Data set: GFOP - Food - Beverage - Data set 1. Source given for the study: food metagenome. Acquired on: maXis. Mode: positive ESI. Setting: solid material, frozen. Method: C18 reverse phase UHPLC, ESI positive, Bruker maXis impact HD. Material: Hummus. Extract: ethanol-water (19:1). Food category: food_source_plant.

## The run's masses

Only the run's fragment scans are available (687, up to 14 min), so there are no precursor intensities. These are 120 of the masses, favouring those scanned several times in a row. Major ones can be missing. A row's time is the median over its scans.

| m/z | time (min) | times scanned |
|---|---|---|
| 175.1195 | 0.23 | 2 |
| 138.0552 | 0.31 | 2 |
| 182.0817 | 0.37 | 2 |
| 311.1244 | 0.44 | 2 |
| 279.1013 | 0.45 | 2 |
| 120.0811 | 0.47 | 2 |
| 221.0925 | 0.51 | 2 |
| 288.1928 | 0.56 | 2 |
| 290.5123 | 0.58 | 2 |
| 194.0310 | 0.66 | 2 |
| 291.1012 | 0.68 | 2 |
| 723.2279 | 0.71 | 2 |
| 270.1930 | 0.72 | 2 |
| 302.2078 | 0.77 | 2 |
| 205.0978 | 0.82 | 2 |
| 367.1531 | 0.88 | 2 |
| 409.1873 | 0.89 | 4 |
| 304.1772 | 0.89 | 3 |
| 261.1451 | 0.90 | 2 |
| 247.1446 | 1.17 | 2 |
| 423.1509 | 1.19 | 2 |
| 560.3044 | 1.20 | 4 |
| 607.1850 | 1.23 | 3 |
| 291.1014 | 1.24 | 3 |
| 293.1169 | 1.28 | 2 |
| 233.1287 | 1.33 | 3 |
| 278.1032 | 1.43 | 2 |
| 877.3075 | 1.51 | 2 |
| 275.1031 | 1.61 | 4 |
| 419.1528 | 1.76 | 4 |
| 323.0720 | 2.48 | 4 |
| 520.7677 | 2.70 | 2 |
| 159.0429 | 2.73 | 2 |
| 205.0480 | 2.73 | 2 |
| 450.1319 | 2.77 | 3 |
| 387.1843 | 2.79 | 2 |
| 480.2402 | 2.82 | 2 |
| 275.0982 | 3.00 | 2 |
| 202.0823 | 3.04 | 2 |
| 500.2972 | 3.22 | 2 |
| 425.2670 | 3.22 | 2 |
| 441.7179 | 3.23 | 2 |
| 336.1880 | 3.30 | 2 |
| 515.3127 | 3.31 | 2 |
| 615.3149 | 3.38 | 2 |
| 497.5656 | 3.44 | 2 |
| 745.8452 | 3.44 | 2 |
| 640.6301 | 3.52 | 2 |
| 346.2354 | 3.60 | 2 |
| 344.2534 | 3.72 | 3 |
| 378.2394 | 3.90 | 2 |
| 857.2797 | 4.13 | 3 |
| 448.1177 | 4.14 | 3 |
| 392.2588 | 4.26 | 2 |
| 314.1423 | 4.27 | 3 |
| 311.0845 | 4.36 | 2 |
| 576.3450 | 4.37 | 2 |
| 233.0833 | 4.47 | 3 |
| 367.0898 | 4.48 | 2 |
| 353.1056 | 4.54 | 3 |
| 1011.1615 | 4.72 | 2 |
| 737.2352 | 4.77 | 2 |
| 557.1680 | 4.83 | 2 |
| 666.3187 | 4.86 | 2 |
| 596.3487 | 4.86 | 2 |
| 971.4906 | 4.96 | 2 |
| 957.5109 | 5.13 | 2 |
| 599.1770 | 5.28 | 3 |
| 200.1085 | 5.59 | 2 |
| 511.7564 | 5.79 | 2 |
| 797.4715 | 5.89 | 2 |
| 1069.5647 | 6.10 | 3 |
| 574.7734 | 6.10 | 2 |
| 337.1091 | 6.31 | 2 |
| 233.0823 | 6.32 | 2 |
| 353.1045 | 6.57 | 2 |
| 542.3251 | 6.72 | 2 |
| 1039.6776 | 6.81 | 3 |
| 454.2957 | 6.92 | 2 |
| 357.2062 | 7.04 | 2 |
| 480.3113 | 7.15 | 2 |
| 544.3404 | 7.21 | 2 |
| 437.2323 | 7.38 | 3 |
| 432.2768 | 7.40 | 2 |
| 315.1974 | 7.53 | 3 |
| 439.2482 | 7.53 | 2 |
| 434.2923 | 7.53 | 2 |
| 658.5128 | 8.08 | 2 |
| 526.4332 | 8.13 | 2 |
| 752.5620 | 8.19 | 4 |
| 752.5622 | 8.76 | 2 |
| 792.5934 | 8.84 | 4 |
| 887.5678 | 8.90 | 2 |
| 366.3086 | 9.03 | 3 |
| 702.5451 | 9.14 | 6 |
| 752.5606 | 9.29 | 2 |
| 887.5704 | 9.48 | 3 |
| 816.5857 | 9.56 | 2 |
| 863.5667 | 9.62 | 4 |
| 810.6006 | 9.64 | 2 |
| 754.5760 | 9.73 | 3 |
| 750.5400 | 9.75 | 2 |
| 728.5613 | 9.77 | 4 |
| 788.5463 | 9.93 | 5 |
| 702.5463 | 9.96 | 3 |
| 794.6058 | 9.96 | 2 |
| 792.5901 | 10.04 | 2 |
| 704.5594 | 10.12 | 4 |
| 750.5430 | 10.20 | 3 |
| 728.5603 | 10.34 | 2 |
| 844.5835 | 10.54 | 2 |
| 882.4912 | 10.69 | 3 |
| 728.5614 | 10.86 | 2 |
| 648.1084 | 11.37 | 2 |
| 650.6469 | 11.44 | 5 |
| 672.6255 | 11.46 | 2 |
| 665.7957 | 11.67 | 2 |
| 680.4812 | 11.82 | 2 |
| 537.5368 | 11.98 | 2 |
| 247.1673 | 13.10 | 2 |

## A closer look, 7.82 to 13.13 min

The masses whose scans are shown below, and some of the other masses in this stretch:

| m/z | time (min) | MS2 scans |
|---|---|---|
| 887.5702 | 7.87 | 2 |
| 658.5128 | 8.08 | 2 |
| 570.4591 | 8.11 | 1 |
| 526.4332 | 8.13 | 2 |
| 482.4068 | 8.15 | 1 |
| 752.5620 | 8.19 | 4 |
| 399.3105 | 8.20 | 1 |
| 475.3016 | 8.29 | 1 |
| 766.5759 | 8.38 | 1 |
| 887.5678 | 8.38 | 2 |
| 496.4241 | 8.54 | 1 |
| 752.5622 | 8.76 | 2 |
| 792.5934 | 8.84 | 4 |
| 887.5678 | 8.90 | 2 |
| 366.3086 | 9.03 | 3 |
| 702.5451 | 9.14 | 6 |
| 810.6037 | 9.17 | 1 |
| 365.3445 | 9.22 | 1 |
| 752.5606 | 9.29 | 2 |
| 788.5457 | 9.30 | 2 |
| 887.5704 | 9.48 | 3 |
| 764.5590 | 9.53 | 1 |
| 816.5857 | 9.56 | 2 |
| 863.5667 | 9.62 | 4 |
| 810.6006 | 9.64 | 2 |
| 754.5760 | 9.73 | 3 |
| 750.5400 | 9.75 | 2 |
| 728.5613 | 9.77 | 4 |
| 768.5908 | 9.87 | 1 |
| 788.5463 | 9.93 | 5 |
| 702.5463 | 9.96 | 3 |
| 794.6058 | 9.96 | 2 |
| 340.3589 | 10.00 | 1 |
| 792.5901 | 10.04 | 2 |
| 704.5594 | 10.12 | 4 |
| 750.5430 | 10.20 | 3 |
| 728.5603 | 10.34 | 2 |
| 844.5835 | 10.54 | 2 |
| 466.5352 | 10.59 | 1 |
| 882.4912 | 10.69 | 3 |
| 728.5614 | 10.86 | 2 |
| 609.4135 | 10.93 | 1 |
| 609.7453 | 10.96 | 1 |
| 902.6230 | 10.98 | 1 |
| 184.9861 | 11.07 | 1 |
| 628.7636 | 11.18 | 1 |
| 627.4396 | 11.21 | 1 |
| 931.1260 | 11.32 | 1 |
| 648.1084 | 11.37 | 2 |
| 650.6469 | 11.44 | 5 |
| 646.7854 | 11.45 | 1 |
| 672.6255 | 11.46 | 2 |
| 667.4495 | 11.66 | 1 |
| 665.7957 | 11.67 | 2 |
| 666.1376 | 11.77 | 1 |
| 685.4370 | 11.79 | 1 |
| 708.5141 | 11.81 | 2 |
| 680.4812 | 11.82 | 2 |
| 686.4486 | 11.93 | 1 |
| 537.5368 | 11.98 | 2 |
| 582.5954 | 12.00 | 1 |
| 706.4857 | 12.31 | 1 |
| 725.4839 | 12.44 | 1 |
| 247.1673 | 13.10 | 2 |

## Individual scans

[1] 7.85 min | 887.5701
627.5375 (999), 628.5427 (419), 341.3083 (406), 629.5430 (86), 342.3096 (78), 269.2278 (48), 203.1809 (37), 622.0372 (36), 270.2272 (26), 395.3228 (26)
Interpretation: C47H84O13P+; most likely C47H83O13P as [M+H]+. No structure assigned.
Annotated peaks: 269.2278 = C20H29+ | 341.3083 = C21H41O3+ | 627.5375 = C41H71O4+

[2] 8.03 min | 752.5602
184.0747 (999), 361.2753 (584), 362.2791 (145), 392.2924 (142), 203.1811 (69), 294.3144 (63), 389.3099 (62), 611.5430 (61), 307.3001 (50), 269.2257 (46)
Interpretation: The ion is C43H79NO7P+. Likely class: Glycerophospholipids.
Annotated peaks: 203.1811 = C15H23+ | 269.2257 = C20H29+ | 294.3144 = C20H40N+ | 307.3001 = C21H39O+ | 361.2753 = C23H37O3+ | 611.5430 = C41H71O3+ loss of C2H8NO4P

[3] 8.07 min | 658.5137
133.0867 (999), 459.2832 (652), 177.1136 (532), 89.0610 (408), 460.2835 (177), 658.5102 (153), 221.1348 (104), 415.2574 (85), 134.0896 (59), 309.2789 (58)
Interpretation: C33H72NO11+; most likely C33H68O11 as [M+NH4]+. No structure assigned.
Annotated peaks: 89.0610 = C4H9O2+ | 133.0867 = C6H13O3+ | 177.1136 = C8H17O4+ | 221.1348 = C17H17+ | 309.2789 = C20H37O2+ | 415.2574 = C18H39O10+ | 459.2832 = C20H43O11+ loss of C13H29N | 658.5102 = C33H72NO11+ precursor
Chance of each structure for C33H68O11 [M+NH4]+: CCCCCCCCCCCC(C)OCCOCCOCCOCCOCCOCCOCCOCCOCCOCCO 13% | C13-Alcohol-10-ethoxylate, CCCCCCCCCCCCCOCCOCCOCCOCCOCCOCCOCCOCCOCCOCCO 11% | something else 76%

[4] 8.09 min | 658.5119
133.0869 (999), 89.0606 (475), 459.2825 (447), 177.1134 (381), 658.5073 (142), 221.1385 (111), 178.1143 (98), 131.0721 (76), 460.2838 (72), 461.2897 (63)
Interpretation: C33H72NO11+; most likely C33H68O11 as [M+NH4]+. No structure assigned.
Annotated peaks: 89.0606 = C4H9O2+ | 131.0721 = C6H11O3+ | 133.0869 = C6H13O3+ | 177.1134 = C8H17O4+ | 221.1385 = C10H21O5+ | 459.2825 = C20H43O11+ loss of C13H29N | 658.5073 = C33H72NO11+ precursor
Chance of each structure for C33H68O11 [M+NH4]+: CCCCCCCCCCCC(C)OCCOCCOCCOCCOCCOCCOCCOCCOCCOCCO 13% | C13-Alcohol-10-ethoxylate, CCCCCCCCCCCCCOCCOCCOCCOCCOCCOCCOCCOCCOCCOCCO 11% | something else 76%

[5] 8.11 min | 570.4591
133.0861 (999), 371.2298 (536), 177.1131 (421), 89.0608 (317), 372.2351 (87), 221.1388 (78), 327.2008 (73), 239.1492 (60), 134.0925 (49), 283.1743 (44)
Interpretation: C29H64NO9+; most likely C29H60O9 as [M+NH4]+. No structure assigned. Likely class: Organooxygen compounds.
Annotated peaks: 89.0608 = C4H9O2+ | 133.0861 = C6H13O3+ | 177.1131 = C8H17O4+ | 221.1388 = C10H21O5+ | 239.1492 = C10H23O6+ | 283.1743 = C12H27O7+ | 327.2008 = C14H31O8+ | 371.2298 = C16H35O9+ loss of C13H29N
Chance of each structure for C29H60O9 [M+NH4]+: CCCCCCCCCCCC(C)OCCOCCOCCOCCOCCOCCOCCOCCO 26% | CCCCCCCCCCCCCOCCOCCOCCOCCOCCOCCOCCOCCO 14% | CCCCCCCCCCC(CC)OCCOCCOCCOCCOCCOCCOCCOCCO (in silico) 4% | CCCCCCC(CCCCCC)OCCOCCOCCOCCOCCOCCOCCOCCO (in silico) 3% | something else 53%

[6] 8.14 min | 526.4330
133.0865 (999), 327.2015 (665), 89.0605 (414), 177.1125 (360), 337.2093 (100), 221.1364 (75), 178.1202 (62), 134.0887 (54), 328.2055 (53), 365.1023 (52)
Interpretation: C27H60NO8+; most likely C27H56O8 as [M+NH4]+. No structure assigned.
Annotated peaks: 327.2015 = C14H31O8+ loss of C13H29N
Chance of each structure for C27H56O8 [M+NH4]+: CCCCCCCCCCCCCOCCOCCOCCOCCOCCOCCOCCO 19% | CCCCCCCCCCCC(C)OCCOCCOCCOCCOCCOCCOCCO (in silico) 10% | something else 71%

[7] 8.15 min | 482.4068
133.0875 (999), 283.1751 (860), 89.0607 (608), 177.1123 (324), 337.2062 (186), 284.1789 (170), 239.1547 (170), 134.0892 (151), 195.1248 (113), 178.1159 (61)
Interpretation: C25H56NO7+; most likely C25H52O7 as [M+NH4]+. No structure assigned.
Annotated peaks: 195.1248 = C8H19O5+ | 283.1751 = C12H27O7+ loss of C13H29N
Chance of each structure for C25H52O7 [M+NH4]+: CCCCCCCCCCCCCOCCOCCOCCOCCOCCOCCO 24% | CCCCCCCCCCCC(C)OCCOCCOCCOCCOCCOCCO (in silico) 8% | something else 68%

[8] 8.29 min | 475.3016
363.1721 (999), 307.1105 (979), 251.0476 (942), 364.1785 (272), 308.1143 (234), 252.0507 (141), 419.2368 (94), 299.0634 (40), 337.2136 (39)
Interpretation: C28H44O4P+; most likely C28H43O4P as [M+H]+. No structure assigned. Likely class: Organic phosphoric acids and derivatives.
Annotated peaks: 307.1105 = C16H20O4P+ loss of C12H24 | 363.1721 = C20H28O4P+ loss of C8H16 | 419.2368 = C24H36O4P+ loss of C4H8

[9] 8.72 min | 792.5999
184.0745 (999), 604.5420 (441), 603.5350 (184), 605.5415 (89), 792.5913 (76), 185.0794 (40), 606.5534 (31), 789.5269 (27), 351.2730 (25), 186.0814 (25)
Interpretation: C46H83NO7P+; most likely C46H82NO7P as [M+H]+. No structure assigned.
Annotated peaks: 184.0745 = C5H15NO4P+ | 603.5350 = C39H71O4+ loss of C7H12NO3P | 792.5913 = C46H83NO7P+ precursor

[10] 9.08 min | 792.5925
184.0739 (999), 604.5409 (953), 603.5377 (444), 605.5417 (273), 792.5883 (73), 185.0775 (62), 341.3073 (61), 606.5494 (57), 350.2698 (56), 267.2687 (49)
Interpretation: C46H83NO7P+; most likely C46H82NO7P as [M+H]+. No structure assigned.
Annotated peaks: 184.0739 = C5H15NO4P+ | 267.2687 = C18H35O+ | 341.3073 = C21H41O3+ | 350.2698 = C21H36NO3+ | 603.5377 = C39H71O4+ loss of C7H12NO3P | 604.5409 = C35H75NO4P+ loss of C11H8O3 | 606.5494 = C38H72NO4+ loss of C8H11O3P | 792.5883 = C46H83NO7P+ precursor

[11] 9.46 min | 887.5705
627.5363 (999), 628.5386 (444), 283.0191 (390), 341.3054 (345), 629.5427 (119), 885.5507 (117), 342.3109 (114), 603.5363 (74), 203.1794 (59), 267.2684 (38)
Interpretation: C45H85NaO13P+; most likely C45H85O13P as [M+Na]+. No structure assigned. A better scan would help confirm this.
Annotated peaks: 283.0191 = C6H13NaO9P+ | 341.3054 = C21H41O3+

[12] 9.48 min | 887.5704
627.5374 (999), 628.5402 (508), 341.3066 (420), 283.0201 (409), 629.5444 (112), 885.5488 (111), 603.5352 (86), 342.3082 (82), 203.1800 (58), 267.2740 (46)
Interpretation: C45H85NaO13P+; most likely C45H85O13P as [M+Na]+. No structure assigned. A better scan would help confirm this.
Annotated peaks: 203.1800 = C15H23+ | 341.3066 = C21H41O3+

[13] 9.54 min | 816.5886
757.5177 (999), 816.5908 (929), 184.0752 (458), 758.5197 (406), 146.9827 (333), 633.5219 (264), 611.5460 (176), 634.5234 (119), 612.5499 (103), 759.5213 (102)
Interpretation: Best ion formula, uncertain: C46H84NNaO7P+.
Annotated peaks: 146.9827 = C2H5NaO4P+ | 611.5460 = C41H71O3+ | 757.5177 = C43H75NaO7P+ loss of C3H9N | 816.5908 = C46H84NNaO7P+ precursor

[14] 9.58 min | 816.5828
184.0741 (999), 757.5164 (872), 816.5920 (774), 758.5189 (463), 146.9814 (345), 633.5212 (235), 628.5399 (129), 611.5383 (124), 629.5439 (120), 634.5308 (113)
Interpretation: Best ion formula, uncertain: C46H84NNaO7P+. A better scan would help confirm this.
Annotated peaks: 146.9814 = C2H5NaO4P+ | 757.5164 = C43H75NaO7P+ loss of C3H9N | 816.5920 = C46H84NNaO7P+ precursor

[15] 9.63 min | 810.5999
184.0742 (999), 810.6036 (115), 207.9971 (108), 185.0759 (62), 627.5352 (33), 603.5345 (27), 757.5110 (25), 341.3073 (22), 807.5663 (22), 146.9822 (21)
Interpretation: C46H85NO8P+; most likely C46H84NO8P as [M+H]+. No structure assigned. Likely class: Glycerophospholipids. A better scan would help confirm this.
Annotated peaks: 184.0742 = C5H15NO4P+ | 810.6036 = C46H85NO8P+ precursor

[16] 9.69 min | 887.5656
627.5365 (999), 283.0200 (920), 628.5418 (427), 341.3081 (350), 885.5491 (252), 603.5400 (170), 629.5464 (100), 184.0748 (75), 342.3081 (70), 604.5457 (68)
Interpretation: Best ion formula, uncertain: C47H84O13P+.
Annotated peaks: 283.0200 = C8H12O9P+ | 341.3081 = C21H41O3+ | 603.5400 = C39H71O4+ | 627.5365 = C41H71O4+

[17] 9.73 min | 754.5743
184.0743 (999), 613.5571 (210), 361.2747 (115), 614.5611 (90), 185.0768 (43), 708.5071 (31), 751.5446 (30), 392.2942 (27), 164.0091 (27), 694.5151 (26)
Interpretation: The ion is C43H81NO7P+.
Annotated peaks: 184.0743 = C5H15NO4P+ | 361.2747 = C23H37O3+ | 613.5571 = C41H73O3+ loss of C2H8NO4P

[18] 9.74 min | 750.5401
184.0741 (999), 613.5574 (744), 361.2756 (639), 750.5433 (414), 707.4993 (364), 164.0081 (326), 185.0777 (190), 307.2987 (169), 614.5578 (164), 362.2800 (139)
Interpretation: The ion is C43H77NO7P+. A better scan would help confirm this.
Annotated peaks: 184.0741 = C5H15NO4P+ | 307.2987 = C21H39O+ | 361.2756 = C23H37O3+ | 613.5574 = C41H73O3+ loss of C2H4NO4P | 707.4993 = C41H72O7P+ loss of C2H5N | 750.5433 = C43H77NO7P+ precursor

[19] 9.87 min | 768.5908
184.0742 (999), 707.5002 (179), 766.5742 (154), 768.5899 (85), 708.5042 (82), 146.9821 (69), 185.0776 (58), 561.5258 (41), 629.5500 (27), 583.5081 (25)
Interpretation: Probably PC O-36:4, C44H82NO7P, as [M+H]+. A better scan would help confirm this.
Annotated peaks: 184.0742 = C5H15NO4P+ | 561.5258 = C37H69O3+ | 768.5899 = C44H83NO7P+ precursor

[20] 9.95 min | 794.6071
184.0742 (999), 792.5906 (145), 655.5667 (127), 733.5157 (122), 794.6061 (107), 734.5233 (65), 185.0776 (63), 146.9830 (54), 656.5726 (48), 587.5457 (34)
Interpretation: Best ion formula, uncertain: C46H85NO7P+. Likely class: Glycerophospholipids.
Annotated peaks: 184.0742 = C5H15NO4P+ | 655.5667 = C43H75O4+ loss of C3H10NO3P | 794.6061 = C46H85NO7P+ precursor

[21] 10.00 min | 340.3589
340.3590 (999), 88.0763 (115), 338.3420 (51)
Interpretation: C22H46NO+; most likely C22H45NO as [M+H]+. No structure assigned.
Annotated peaks: 88.0763 = C4H10NO+ | 340.3590 = C22H46NO+ precursor
Chance of each structure for C22H45NO [M+H]+: 4-octadecylmorpholine, CCCCCCCCCCCCCCCCCCN1CCOCC1 15% | N-octadecylbutanamide, CCCCCCCCCCCCCCCCCCNC(=O)CCC 4% | something else 81%

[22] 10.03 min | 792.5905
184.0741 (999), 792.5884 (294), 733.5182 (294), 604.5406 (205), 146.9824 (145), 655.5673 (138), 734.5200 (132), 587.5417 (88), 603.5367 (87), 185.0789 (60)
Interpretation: Neutral losses: C3H9N to 733.5182. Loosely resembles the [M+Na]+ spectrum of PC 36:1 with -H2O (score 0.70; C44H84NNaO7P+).

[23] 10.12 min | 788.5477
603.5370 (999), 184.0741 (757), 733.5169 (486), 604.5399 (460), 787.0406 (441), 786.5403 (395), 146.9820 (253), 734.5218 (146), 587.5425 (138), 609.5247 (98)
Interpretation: C42H79NO10P+; most likely C42H78NO10P as [M+H]+. No structure assigned. Likely class: Glycerophospholipids.
Annotated peaks: 184.0741 = C5H15NO4P+ | 587.5425 = C39H71O3+ | 603.5370 = C39H71O4+ loss of C3H8NO6P

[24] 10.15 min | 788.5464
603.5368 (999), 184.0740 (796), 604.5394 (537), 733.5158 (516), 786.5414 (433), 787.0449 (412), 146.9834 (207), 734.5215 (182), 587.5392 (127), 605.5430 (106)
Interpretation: C42H79NO10P+; most likely C42H78NO10P as [M+H]+. No structure assigned.
Annotated peaks: 146.9834 = C4H4O4P+ | 184.0740 = C5H15NO4P+ | 587.5392 = C39H71O3+ | 603.5368 = C39H71O4+ loss of C3H8NO6P | 604.5394 = C35H75NO4P+ loss of C7H4O6

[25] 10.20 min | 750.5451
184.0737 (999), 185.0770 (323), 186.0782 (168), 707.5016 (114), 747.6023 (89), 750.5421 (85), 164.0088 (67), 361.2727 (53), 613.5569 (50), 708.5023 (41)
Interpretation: Best ion formula, uncertain: C43H77NO7P+. A better scan would help confirm this.
Annotated peaks: 184.0737 = C5H15NO4P+ | 361.2727 = C23H37O3+ | 613.5569 = C41H73O3+ loss of C2H4NO4P | 707.5016 = C41H72O7P+ loss of C2H5N | 750.5421 = C43H77NO7P+ precursor

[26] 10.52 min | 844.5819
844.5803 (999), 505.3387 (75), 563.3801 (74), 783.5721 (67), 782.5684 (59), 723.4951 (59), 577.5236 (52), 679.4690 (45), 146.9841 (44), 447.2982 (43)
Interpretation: Best ion formula, uncertain: C49H83NO8P+. A better scan would help confirm this.
Annotated peaks: 146.9841 = C4H4O4P+ | 723.4951 = C41H72O8P+ loss of C8H11N | 844.5803 = C49H83NO8P+ precursor

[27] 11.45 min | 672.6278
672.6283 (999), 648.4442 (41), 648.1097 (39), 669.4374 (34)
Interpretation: The ion is C42H83NNaO3+. Another ion of the same compound would help confirm this.

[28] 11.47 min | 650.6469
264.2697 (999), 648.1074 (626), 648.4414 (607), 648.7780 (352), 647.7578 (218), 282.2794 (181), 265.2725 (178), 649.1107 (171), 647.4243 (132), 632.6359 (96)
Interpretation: Level 3: Cer 18:1;O2/24:0 | C42H83NO3 | [M+H]+. Double-bond positions are not determined.
Annotated peaks: 264.2697 = C18H34N+ | 282.2794 = C18H36NO+ | 632.6359 = C42H82NO2+ loss of H2O

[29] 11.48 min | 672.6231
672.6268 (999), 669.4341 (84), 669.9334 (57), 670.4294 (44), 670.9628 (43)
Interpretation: Elutes with scan 28, and together they fit one molecule, C42H83NO3, as [M+H]+ there and [M+Na]+ here. The ion is then C42H83NNaO3+.

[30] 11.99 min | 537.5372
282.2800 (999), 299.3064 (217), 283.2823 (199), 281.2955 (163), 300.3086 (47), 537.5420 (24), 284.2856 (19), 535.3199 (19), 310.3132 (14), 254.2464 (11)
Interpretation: Tentatively N-[2-(hexadecanoylamino)ethyl]hexadecanamide, CCCCCCCCCCCCCCCC(=O)NCCNC(=O)CCCCCCCCCCCCCCC or a related isomer (C34H68N2O2, [M+H]+).
Annotated peaks: 281.2955 = C18H37N2+ | 282.2800 = C18H36NO+ | 299.3064 = C18H39N2O+ | 537.5420 = C34H69N2O2+ precursor

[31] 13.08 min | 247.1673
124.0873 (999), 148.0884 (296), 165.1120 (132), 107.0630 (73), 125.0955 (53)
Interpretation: Best ion formula, uncertain: C12H19N6+.
Annotated peaks: 124.0873 = C6H10N3+ loss of C6H9N3 | 148.0884 = C8H10N3+ loss of C4H9N3

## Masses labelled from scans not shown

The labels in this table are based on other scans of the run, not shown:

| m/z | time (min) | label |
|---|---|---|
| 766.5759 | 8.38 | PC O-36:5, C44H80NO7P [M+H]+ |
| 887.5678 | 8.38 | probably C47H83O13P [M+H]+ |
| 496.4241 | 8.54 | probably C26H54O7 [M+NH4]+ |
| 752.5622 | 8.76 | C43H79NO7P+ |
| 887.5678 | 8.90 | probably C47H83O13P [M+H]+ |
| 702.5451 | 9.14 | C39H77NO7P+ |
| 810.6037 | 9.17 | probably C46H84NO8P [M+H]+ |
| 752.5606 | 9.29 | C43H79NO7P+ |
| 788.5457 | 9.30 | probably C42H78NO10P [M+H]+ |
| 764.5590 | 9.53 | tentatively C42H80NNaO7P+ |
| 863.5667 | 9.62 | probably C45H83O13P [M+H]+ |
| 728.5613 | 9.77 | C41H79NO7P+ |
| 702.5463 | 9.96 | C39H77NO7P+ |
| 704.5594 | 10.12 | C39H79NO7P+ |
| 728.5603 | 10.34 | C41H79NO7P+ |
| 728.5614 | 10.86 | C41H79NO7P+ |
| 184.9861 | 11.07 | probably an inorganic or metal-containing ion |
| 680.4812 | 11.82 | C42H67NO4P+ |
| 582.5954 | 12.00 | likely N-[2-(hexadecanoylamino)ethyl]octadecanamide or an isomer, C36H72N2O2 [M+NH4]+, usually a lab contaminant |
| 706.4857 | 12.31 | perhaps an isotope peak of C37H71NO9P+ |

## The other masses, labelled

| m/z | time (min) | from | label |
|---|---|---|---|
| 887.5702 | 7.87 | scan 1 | probably C47H83O13P [M+H]+ |
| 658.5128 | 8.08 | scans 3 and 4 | probably C33H68O11 [M+NH4]+ |
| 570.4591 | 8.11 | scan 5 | probably C29H60O9 [M+NH4]+ |
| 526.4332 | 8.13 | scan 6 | probably C27H56O8 [M+NH4]+ |
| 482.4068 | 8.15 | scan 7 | probably C25H52O7 [M+NH4]+ |
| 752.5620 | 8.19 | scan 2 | C43H79NO7P+ |
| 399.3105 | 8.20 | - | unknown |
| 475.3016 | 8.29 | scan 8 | probably C28H43O4P [M+H]+ |
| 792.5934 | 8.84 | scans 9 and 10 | probably C46H82NO7P [M+H]+ |
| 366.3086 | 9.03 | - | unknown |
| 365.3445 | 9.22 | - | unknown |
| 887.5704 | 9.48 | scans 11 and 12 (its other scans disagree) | probably C45H85O13P [M+Na]+ |
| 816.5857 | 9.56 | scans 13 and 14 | tentatively C46H84NNaO7P+ |
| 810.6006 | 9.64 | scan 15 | probably C46H84NO8P [M+H]+ |
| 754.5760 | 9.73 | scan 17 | C43H81NO7P+ |
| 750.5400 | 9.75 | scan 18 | probably C43H77NO7P+ |
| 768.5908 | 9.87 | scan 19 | likely PC O-36:4, C44H82NO7P [M+H]+ |
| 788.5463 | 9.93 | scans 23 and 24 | probably C42H78NO10P [M+H]+ |
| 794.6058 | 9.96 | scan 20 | tentatively C46H85NO7P+ |
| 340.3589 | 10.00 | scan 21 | probably C22H45NO [M+H]+ |
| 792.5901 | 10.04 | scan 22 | unknown |
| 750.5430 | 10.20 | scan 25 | tentatively C43H77NO7P+ |
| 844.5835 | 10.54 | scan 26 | tentatively C49H83NO8P+ |
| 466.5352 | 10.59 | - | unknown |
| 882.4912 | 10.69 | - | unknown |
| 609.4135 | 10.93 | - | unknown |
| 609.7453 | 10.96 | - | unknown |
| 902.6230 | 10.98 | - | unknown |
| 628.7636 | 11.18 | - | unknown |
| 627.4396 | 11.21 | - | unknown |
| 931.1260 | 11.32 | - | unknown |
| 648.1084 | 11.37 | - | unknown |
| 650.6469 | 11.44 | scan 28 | Cer 18:1;O2/24:0, C42H83NO3 [M+H]+ |
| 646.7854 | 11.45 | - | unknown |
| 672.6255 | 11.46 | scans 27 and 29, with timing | probably [M+Na]+ of the molecule that gives 650.6469 (Cer 18:1;O2/24:0) |
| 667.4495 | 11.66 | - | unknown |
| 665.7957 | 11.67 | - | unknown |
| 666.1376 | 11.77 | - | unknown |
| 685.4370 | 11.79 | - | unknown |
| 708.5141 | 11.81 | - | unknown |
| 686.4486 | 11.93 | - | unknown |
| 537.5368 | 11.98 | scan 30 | tentatively N-[2-(hexadecanoylamino)ethyl]hexadecanamide or an isomer, C34H68N2O2 [M+H]+, usually a lab contaminant |
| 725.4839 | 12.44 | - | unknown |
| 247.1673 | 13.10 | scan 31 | tentatively C12H19N6+ |

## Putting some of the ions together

- At 11.44 min, 2 masses probably come from one molecule, Cer 18:1;O2/24:0 (C42H83NO3): 650.6469 [M+H]+ and 672.6255 [M+Na]+.